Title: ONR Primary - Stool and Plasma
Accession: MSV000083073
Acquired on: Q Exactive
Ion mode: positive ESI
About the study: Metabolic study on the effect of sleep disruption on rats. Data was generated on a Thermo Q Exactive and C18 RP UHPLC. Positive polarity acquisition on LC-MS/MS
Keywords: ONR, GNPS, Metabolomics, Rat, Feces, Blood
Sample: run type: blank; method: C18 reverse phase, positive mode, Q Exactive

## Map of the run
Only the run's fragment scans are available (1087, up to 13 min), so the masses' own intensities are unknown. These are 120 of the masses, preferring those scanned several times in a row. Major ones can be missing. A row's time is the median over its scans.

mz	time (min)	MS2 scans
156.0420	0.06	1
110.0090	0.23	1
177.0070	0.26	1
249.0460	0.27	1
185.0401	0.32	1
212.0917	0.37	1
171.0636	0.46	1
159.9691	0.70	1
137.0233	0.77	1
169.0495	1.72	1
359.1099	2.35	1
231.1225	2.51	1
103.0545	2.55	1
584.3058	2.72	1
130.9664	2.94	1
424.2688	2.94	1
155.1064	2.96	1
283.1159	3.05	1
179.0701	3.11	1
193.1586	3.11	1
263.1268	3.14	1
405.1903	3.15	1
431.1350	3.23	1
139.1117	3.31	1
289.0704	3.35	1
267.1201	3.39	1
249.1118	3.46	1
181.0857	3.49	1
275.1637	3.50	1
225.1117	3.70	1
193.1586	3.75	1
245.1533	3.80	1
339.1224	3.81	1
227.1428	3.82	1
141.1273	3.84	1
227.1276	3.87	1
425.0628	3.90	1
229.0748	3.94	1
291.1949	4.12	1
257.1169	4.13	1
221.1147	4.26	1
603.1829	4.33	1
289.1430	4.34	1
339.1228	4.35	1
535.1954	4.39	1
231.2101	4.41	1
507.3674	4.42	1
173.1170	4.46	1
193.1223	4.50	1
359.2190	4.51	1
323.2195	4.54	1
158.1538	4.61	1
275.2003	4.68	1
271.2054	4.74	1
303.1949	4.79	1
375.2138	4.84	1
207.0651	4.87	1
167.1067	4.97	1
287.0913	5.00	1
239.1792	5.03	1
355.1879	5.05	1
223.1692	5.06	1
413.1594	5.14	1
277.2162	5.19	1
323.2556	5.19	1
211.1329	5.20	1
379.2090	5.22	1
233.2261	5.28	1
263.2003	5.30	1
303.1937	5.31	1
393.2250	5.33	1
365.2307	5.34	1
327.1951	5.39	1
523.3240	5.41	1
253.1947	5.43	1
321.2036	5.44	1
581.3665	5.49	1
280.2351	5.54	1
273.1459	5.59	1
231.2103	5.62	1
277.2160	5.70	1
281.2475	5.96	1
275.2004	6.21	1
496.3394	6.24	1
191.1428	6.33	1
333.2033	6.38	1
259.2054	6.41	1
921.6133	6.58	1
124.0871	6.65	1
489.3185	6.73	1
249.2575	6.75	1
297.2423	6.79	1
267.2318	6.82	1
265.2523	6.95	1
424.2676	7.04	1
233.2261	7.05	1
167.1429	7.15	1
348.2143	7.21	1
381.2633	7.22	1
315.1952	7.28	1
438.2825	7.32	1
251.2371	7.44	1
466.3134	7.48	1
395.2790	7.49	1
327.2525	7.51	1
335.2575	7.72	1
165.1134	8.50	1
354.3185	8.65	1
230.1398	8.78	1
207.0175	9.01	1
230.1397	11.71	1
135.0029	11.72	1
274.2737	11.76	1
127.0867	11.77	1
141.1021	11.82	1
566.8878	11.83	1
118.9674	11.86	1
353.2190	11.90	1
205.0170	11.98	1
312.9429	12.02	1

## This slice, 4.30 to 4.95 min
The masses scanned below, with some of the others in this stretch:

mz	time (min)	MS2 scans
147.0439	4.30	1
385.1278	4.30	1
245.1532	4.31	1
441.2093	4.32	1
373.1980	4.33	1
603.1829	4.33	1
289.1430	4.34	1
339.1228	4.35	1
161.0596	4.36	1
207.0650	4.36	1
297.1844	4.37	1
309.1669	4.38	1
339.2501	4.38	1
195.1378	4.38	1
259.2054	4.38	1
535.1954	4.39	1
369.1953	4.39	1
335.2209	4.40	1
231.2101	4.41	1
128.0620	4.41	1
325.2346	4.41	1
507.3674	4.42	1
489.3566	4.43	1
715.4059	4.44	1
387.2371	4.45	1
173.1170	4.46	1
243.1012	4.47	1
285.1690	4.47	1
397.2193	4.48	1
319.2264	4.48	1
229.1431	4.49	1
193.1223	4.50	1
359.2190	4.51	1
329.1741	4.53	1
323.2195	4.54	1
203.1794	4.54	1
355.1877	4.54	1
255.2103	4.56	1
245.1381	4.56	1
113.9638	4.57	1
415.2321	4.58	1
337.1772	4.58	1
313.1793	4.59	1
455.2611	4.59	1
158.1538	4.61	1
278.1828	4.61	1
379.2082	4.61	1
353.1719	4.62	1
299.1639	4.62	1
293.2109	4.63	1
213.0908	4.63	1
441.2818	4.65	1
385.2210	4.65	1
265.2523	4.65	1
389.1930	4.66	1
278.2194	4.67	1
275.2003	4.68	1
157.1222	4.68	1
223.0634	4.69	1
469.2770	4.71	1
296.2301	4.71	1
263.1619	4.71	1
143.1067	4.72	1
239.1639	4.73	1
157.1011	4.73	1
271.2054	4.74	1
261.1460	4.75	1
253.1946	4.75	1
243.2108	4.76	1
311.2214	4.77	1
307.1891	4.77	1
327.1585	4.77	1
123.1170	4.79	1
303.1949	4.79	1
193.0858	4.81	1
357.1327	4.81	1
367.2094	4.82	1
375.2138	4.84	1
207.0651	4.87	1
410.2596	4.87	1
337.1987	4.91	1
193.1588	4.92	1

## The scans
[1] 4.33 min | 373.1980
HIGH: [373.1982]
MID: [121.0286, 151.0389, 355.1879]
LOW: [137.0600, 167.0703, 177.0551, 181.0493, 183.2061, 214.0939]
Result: Likely formula C20H30O5 ([M+Na]+, ion C20H30NaO5+).
Fragment ions: 121.0286 C7H5O2+ | 137.0600 C8H9O2+ | 151.0389 C8H7O3+ | 167.0703 C9H11O3+ | 177.0551 C10H9O3+ | 181.0493 C9H9O4+ | 355.1879 C20H28NaO4+ (H2O lost) | 373.1982 precursor

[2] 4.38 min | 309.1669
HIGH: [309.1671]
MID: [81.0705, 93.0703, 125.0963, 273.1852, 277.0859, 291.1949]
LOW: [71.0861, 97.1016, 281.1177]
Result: Composition C15H26NaO5+; not identified further. Another ion of the same compound would help confirm this.
Fragment ions: 71.0861 C5H11+ | 81.0705 C6H9+ | 93.0703 C7H9+ | 97.1016 C7H13+ | 125.0963 C8H13O+ | 309.1671 precursor

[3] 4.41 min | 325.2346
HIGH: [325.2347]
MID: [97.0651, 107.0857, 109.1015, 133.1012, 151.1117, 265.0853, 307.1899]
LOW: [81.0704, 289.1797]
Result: Small ions: 109.1015 C8H13+, 107.0857 C8H11+, 97.0651 C6H9O+, 81.0704 C6H9+.

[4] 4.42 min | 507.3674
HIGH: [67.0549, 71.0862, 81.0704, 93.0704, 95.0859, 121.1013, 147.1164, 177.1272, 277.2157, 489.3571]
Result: Likely formula C30H50O6 ([M+H]+, ion C30H51O6+).
Fragment ions: 67.0549 C5H7+ | 71.0862 C5H11+ | 81.0704 C6H9+ | 93.0704 C7H9+ | 95.0859 C7H11+ | 121.1013 C9H13+ | 147.1164 C11H15+ | 177.1272 C12H17O+ | 489.3571 C30H49O5+ (H2O lost)

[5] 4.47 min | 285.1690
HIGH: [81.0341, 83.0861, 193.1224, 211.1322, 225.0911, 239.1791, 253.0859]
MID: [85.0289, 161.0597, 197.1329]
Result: Composition C15H25O5+; not identified further.
Fragment ions: 81.0341 C5H5O+ | 83.0861 C6H11+ | 85.0289 C4H5O2+ | 193.1224 C12H17O2+ (C3H8O3 lost)
Candidates for C15H24O5 [M+H]+, with the chance of each: 0.11 O=C(CCCCCCCc1ccco1)OCC(O)CO (in silico) | 0.06 CCC=CCC1C(=O)CCC1CC(=O)OCC(O)CO | 0.05 CCC=CCC(O)C1CC2OC(CC(=O)OC)CC2O1 | 0.78 something else

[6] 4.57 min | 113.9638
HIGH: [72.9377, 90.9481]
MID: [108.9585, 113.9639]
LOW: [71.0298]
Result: Reads as iron adduct ion (FeC2H4NO+).

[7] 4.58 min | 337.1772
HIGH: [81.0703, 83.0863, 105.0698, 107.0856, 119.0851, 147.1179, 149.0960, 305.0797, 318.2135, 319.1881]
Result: Tentative composition C20H26NaO3+. This scan alone may not settle the call.
Fragment ions: 81.0703 C6H9+ | 83.0863 C6H11+ | 105.0698 C8H9+ | 107.0856 C8H11+ | 119.0851 C9H11+ | 147.1179 C11H15+ | 149.0960 C10H13O+
Candidates for C20H26O3 [M+Na]+, with the chance of each: 0.26 4-Oxoretinoic acid, CC(C=CC1=C(C)C(=O)CCC1(C)C)=CC=CC(C)=CC(=O)O | 0.74 something else

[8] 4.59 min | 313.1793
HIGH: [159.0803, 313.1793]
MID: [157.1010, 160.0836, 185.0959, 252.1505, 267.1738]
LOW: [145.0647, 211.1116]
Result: Likely formula C20H24O3 ([M+H]+, ion C20H25O3+).
Fragment ions: 145.0647 C10H9O+ | 157.1010 C12H13+ | 159.0803 C11H11O+ | 185.0959 C13H13O+ | 211.1116 C15H15O+ | 313.1793 precursor
Candidates, with the chance of each: 0.09 C=C(C)c1ccc2c(c1)C(=O)CC1C(C)(C(=O)O)CCCC21C as [M+H]+ (in silico) | 0.08 15-Hydroxy-7-oxodehydroabietic acid, CC(C)(O)c1ccc2c(c1)C(=O)CC1C(C)(C(=O)O)CCCC21C as [M+H-H2O]+ | 0.83 something else

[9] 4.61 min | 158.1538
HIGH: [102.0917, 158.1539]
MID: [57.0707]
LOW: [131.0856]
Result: Likely formula C9H19NO ([M+H]+, ion C9H20NO+). This scan alone may not settle the call.
Fragment ions: 57.0707 C4H9+ | 102.0917 C5H12NO+ (C4H8 lost) | 158.1539 precursor

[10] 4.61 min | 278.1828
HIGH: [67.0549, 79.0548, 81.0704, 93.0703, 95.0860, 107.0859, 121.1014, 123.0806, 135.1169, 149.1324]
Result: Likely formula C17H24O3 ([M+H]+, ion C17H25O3+). The selected precursor is its M+1 isotope peak.

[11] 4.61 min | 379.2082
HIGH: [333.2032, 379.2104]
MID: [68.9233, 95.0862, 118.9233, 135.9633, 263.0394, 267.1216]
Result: Candidate ion formulas, none certain: C17H35N2O3S2+ 0.17. Losses from the precursor: CH2O2 to 333.2032. Small ions: 95.0862 C7H11+.

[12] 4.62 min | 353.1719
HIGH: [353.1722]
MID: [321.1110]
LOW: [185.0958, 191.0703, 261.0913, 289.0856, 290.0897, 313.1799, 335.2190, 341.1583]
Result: Tentative composition C20H26NaO4+. This scan alone may not settle the call.

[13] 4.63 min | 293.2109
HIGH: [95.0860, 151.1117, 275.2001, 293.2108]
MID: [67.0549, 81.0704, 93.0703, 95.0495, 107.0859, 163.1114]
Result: Composition C18H29O3+; not identified further.
Fragment ions: 67.0549 C5H7+ | 81.0704 C6H9+ | 93.0703 C7H9+ | 95.0495 C6H7O+ | 95.0860 C7H11+ | 107.0859 C8H11+ | 151.1117 C10H15O+ | 163.1114 C11H15O+ | 293.2108 precursor

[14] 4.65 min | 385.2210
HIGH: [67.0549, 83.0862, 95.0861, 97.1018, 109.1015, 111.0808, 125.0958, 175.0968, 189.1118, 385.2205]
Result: Candidate ion formulas, none certain: C20H33O7+ 0.17. Small ions: 111.0808 C7H11O+, 109.1015 C8H13+, 97.1018 C7H13+, 95.0861 C7H11+, 83.0862 C6H11+.

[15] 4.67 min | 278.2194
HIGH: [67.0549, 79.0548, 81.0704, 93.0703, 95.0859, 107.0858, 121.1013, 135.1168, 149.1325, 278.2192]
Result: Tentative composition C18H29O2+. The selected precursor is its M+1 isotope peak.

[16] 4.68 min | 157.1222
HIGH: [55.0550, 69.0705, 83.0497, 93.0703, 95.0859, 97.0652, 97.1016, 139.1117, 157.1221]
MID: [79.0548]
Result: Tentatively Delta-nonalactone, CCCCC1CCCC(=O)O1 or a related isomer (C9H16O2, [M+H]+). Likely class: Lactones.
Fragment ions: 55.0550 C4H7+ | 69.0705 C5H9+ (C4H8O2 lost) | 79.0548 C6H7+ | 83.0497 C5H7O+ (C4H10O lost) | 93.0703 C7H9+ | 95.0859 C7H11+ (C2H6O2 lost) | 97.0652 C6H9O+ (C3H8O lost) | 97.1016 C7H13+ (C2H4O2 lost) | 139.1117 C9H15O+ (H2O lost) | 157.1221 precursor
Candidates for C9H16O2 [M+H]+, with the chance of each: 0.28 Delta-nonalactone, CCCCC1CCCC(=O)O1 | 0.14 -Nonanolactone, CCCCCC1CCC(=O)O1 | 0.05 3-Methyl-4-octanolide, CCCCC1OC(=O)CC1C | 0.03 4-Hydroxynonenal, CCCCCC(O)C=CC=O | 0.50 something else

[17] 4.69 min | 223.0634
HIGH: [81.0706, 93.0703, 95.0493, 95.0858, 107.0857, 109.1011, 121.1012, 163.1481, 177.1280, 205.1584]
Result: Small ions: 107.0857 C8H11+, 95.0858 C7H11+, 95.0493 C6H7O+, 93.0703 C7H9+.

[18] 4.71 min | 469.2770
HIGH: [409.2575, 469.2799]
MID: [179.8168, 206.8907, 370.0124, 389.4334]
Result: Tentative composition C23H42NaO8+.
Fragment ions: 409.2575 C21H38NaO6+ (C2H4O2 lost) | 469.2799 precursor

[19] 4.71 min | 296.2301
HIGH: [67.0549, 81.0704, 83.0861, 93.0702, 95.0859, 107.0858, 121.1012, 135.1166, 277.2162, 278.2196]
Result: Composition C18H31O3+; not identified further. The selected precursor is its M+1 isotope peak.

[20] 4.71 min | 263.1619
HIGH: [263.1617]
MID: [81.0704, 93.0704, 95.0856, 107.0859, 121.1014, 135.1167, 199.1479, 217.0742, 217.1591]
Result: Small ions: 135.1167 C10H15+, 121.1014 C9H13+, 107.0859 C8H11+, 95.0856 C7H11+, 93.0704 C7H9+, 81.0704 C6H9+.

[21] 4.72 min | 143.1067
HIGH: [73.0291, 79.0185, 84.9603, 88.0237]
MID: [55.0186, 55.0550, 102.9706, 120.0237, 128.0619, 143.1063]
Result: Likely formula C8H14O2 ([M+H]+, ion C8H15O2+).

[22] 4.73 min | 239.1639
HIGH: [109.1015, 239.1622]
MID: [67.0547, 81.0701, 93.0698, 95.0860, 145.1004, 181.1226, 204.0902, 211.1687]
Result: Losses from the precursor: CO to 211.1687. Small ions: 109.1015 C8H13+, 95.0860 C7H11+, 93.0698 C7H9+, 81.0701 C6H9+, 67.0547 C5H7+.

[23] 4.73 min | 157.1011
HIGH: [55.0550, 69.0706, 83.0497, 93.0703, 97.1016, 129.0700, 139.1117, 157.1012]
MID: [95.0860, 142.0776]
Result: Tentative composition C12H13+. May be an in-source fragment.
Fragment ions: 55.0550 C4H7+ | 69.0706 C5H9+ (C7H4 lost) | 93.0703 C7H9+ (C5H4 lost) | 129.0700 C10H9+ (C2H4 lost) | 142.0776 C11H10+• | 157.1012 precursor

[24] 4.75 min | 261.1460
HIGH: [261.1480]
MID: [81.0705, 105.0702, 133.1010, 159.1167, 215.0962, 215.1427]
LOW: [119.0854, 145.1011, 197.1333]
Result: Composition C14H22NaO3+; not identified further. Another ion of the same compound would help confirm this.
Fragment ions: 81.0705 C6H9+ | 105.0702 C8H9+ | 119.0854 C9H11+ | 133.1010 C10H13+ | 145.1011 C11H13+ | 159.1167 C12H15+ | 261.1480 precursor

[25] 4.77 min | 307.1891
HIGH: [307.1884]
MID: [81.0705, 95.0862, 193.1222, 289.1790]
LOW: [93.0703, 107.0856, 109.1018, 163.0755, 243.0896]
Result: Candidate ion formulas, none certain: C13H28ClN4O2+ 0.19. Losses from the precursor: H2O to 289.1790. Small ions: 109.1018 C8H13+, 107.0856 C8H11+, 93.0703 C7H9+, 81.0705 C6H9+.

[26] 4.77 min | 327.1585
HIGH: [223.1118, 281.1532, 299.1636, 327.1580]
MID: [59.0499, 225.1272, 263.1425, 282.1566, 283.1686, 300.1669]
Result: Composition C20H23O4+; not identified further.
Fragment ions: 59.0499 C3H7O+ | 223.1118 C16H15O+ | 225.1272 C16H17O+ | 281.1532 C19H21O2+ (CH2O2 lost) | 327.1580 precursor
Candidates, with the chance of each: 0.32 CC12CCCC3(C)C1=C(OC2=O)C(=O)c1cc(C(C)(C)O)ccc13 as [M+H]+ | 0.06 Cc1c2c3c(cc(=O)c1C)CCC14C(=O)OC(CC1C)C(C2)C34O as [M+H]+ | 0.05 CC1(C(=O)O)CCCC2(C)C1=C(O)C(=O)c1cc(C(C)(C)O)ccc12 as [M+H-H2O]+ | 0.05 Cc1cc(=O)c(C)c2c3c1CC1C4CC(C)C(CC2)(C(=O)O4)C31O as [M+H]+ | 0.52 something else

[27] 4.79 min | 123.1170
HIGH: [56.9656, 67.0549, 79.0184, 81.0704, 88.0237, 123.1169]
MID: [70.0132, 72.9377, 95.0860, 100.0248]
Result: Tentative composition C9H15+.

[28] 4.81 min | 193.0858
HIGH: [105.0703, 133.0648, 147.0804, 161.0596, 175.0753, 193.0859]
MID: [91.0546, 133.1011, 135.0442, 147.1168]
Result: Composition C11H13O3+; not identified further.
Fragment ions: 91.0546 C7H7+ | 105.0703 C8H9+ (C3H4O3 lost) | 133.0648 C9H9O+ (C2H4O2 lost) | 135.0442 C8H7O2+ (C3H6O lost) | 147.0804 C10H11O+ (CH2O2 lost) | 161.0596 C10H9O2+ (CH4O lost) | 175.0753 C11H11O2+ (H2O lost) | 193.0859 precursor

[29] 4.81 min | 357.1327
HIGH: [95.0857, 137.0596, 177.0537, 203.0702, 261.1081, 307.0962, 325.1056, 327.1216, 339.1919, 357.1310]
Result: Tentative composition C20H21O6+.

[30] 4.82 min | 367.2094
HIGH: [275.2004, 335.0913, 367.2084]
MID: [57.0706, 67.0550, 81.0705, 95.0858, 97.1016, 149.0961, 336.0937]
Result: Small ions: 149.0961 C10H13O+, 97.1016 C7H13+, 95.0858 C7H11+, 81.0705 C6H9+.

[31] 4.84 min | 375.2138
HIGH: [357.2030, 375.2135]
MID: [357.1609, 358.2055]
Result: Composition C20H32NaO5+; not identified further.

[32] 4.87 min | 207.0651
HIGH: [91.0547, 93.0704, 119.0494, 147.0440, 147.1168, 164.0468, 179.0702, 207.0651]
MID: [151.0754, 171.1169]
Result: Composition C11H11O4+; not identified further.
Fragment ions: 91.0547 C7H7+ | 93.0704 C7H9+ | 119.0494 C8H7O+ (C3H4O3 lost) | 147.0440 C9H7O2+ (C2H4O2 lost) | 151.0754 C9H11O2+ (C2O2 lost) | 164.0468 C9H8O3+• | 179.0702 C10H11O3+ (CO lost) | 207.0651 precursor

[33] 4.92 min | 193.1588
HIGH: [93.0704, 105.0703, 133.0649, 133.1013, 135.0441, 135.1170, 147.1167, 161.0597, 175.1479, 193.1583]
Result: Composition C13H21O+; not identified further.
Fragment ions: 93.0704 C7H9+ | 105.0703 C8H9+ (C5H12O lost) | 133.1013 C10H13+ (C3H8O lost) | 135.1170 C10H15+ (C3H6O lost) | 147.1167 C11H15+ (C2H6O lost) | 175.1479 C13H19+ (H2O lost) | 193.1583 precursor

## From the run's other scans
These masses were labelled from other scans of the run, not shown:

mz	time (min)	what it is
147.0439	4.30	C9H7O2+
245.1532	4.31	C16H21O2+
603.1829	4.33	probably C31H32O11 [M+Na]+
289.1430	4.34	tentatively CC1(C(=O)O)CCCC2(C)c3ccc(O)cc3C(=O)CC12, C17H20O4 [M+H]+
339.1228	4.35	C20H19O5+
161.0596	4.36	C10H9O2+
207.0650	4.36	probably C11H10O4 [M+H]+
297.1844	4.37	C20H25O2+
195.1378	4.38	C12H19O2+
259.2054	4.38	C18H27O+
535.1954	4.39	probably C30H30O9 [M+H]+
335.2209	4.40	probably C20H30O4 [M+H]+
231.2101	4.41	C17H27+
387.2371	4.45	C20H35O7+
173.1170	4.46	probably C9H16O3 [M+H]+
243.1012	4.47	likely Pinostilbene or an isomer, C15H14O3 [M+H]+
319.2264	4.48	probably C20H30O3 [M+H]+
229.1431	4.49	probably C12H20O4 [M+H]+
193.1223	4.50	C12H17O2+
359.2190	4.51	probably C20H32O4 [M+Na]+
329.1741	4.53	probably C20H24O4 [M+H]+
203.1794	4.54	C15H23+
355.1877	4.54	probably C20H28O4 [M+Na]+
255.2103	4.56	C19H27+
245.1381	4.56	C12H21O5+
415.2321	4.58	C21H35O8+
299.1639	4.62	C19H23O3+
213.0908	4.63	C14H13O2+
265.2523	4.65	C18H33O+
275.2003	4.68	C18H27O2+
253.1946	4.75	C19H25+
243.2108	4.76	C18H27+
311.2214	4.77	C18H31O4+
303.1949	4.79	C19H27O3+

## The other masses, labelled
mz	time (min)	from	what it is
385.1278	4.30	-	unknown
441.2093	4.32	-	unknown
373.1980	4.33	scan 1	probably C20H30O5 [M+Na]+
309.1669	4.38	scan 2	probably C15H26NaO5+
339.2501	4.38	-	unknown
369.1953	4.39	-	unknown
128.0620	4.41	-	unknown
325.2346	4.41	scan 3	unknown
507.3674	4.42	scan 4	probably C30H50O6 [M+H]+
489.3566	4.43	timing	probably [M+H-H2O]+ of the molecule that gives 507.3674 (C30H50O6)
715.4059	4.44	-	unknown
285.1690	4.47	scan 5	C15H25O5+
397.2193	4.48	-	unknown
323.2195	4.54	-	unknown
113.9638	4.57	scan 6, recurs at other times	probably an iron adduct ion (perhaps background, or a peak's tail)
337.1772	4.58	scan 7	tentatively C20H26NaO3+
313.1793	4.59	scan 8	probably C20H24O3 [M+H]+
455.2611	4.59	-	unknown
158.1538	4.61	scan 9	probably C9H19NO [M+H]+
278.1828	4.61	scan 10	perhaps an isotope peak of C17H25O3+
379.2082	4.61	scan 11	unknown
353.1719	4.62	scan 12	tentatively C20H26NaO4+
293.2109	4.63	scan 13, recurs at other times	C18H29O3+ (perhaps background, or a peak's tail)
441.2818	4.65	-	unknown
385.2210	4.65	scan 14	unknown
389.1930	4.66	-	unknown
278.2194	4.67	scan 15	perhaps an isotope peak of C18H29O2+
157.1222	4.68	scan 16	tentatively Delta-nonalactone or an isomer, C9H16O2 [M+H]+
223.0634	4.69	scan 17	unknown
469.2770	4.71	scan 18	tentatively C23H42NaO8+
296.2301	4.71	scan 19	perhaps an isotope peak of C18H31O3+
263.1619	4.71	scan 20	unknown
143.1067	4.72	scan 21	probably C8H14O2 [M+H]+
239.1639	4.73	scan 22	unknown
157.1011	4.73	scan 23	tentatively C12H13+
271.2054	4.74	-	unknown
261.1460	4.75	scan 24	probably C14H22NaO3+
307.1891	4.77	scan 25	unknown
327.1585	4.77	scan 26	C20H23O4+
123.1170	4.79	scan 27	tentatively C9H15+
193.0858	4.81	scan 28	C11H13O3+
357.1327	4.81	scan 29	tentatively C20H21O6+
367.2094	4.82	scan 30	unknown
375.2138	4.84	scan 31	probably C20H32NaO5+
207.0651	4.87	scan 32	C11H11O4+
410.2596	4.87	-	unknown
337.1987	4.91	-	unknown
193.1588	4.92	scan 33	C13H21O+

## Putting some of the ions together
- At 4.42 min, 2 masses probably come from one molecule, C30H50O6: 507.3674 [M+H]+ and 489.3566 [M+H-H2O]+.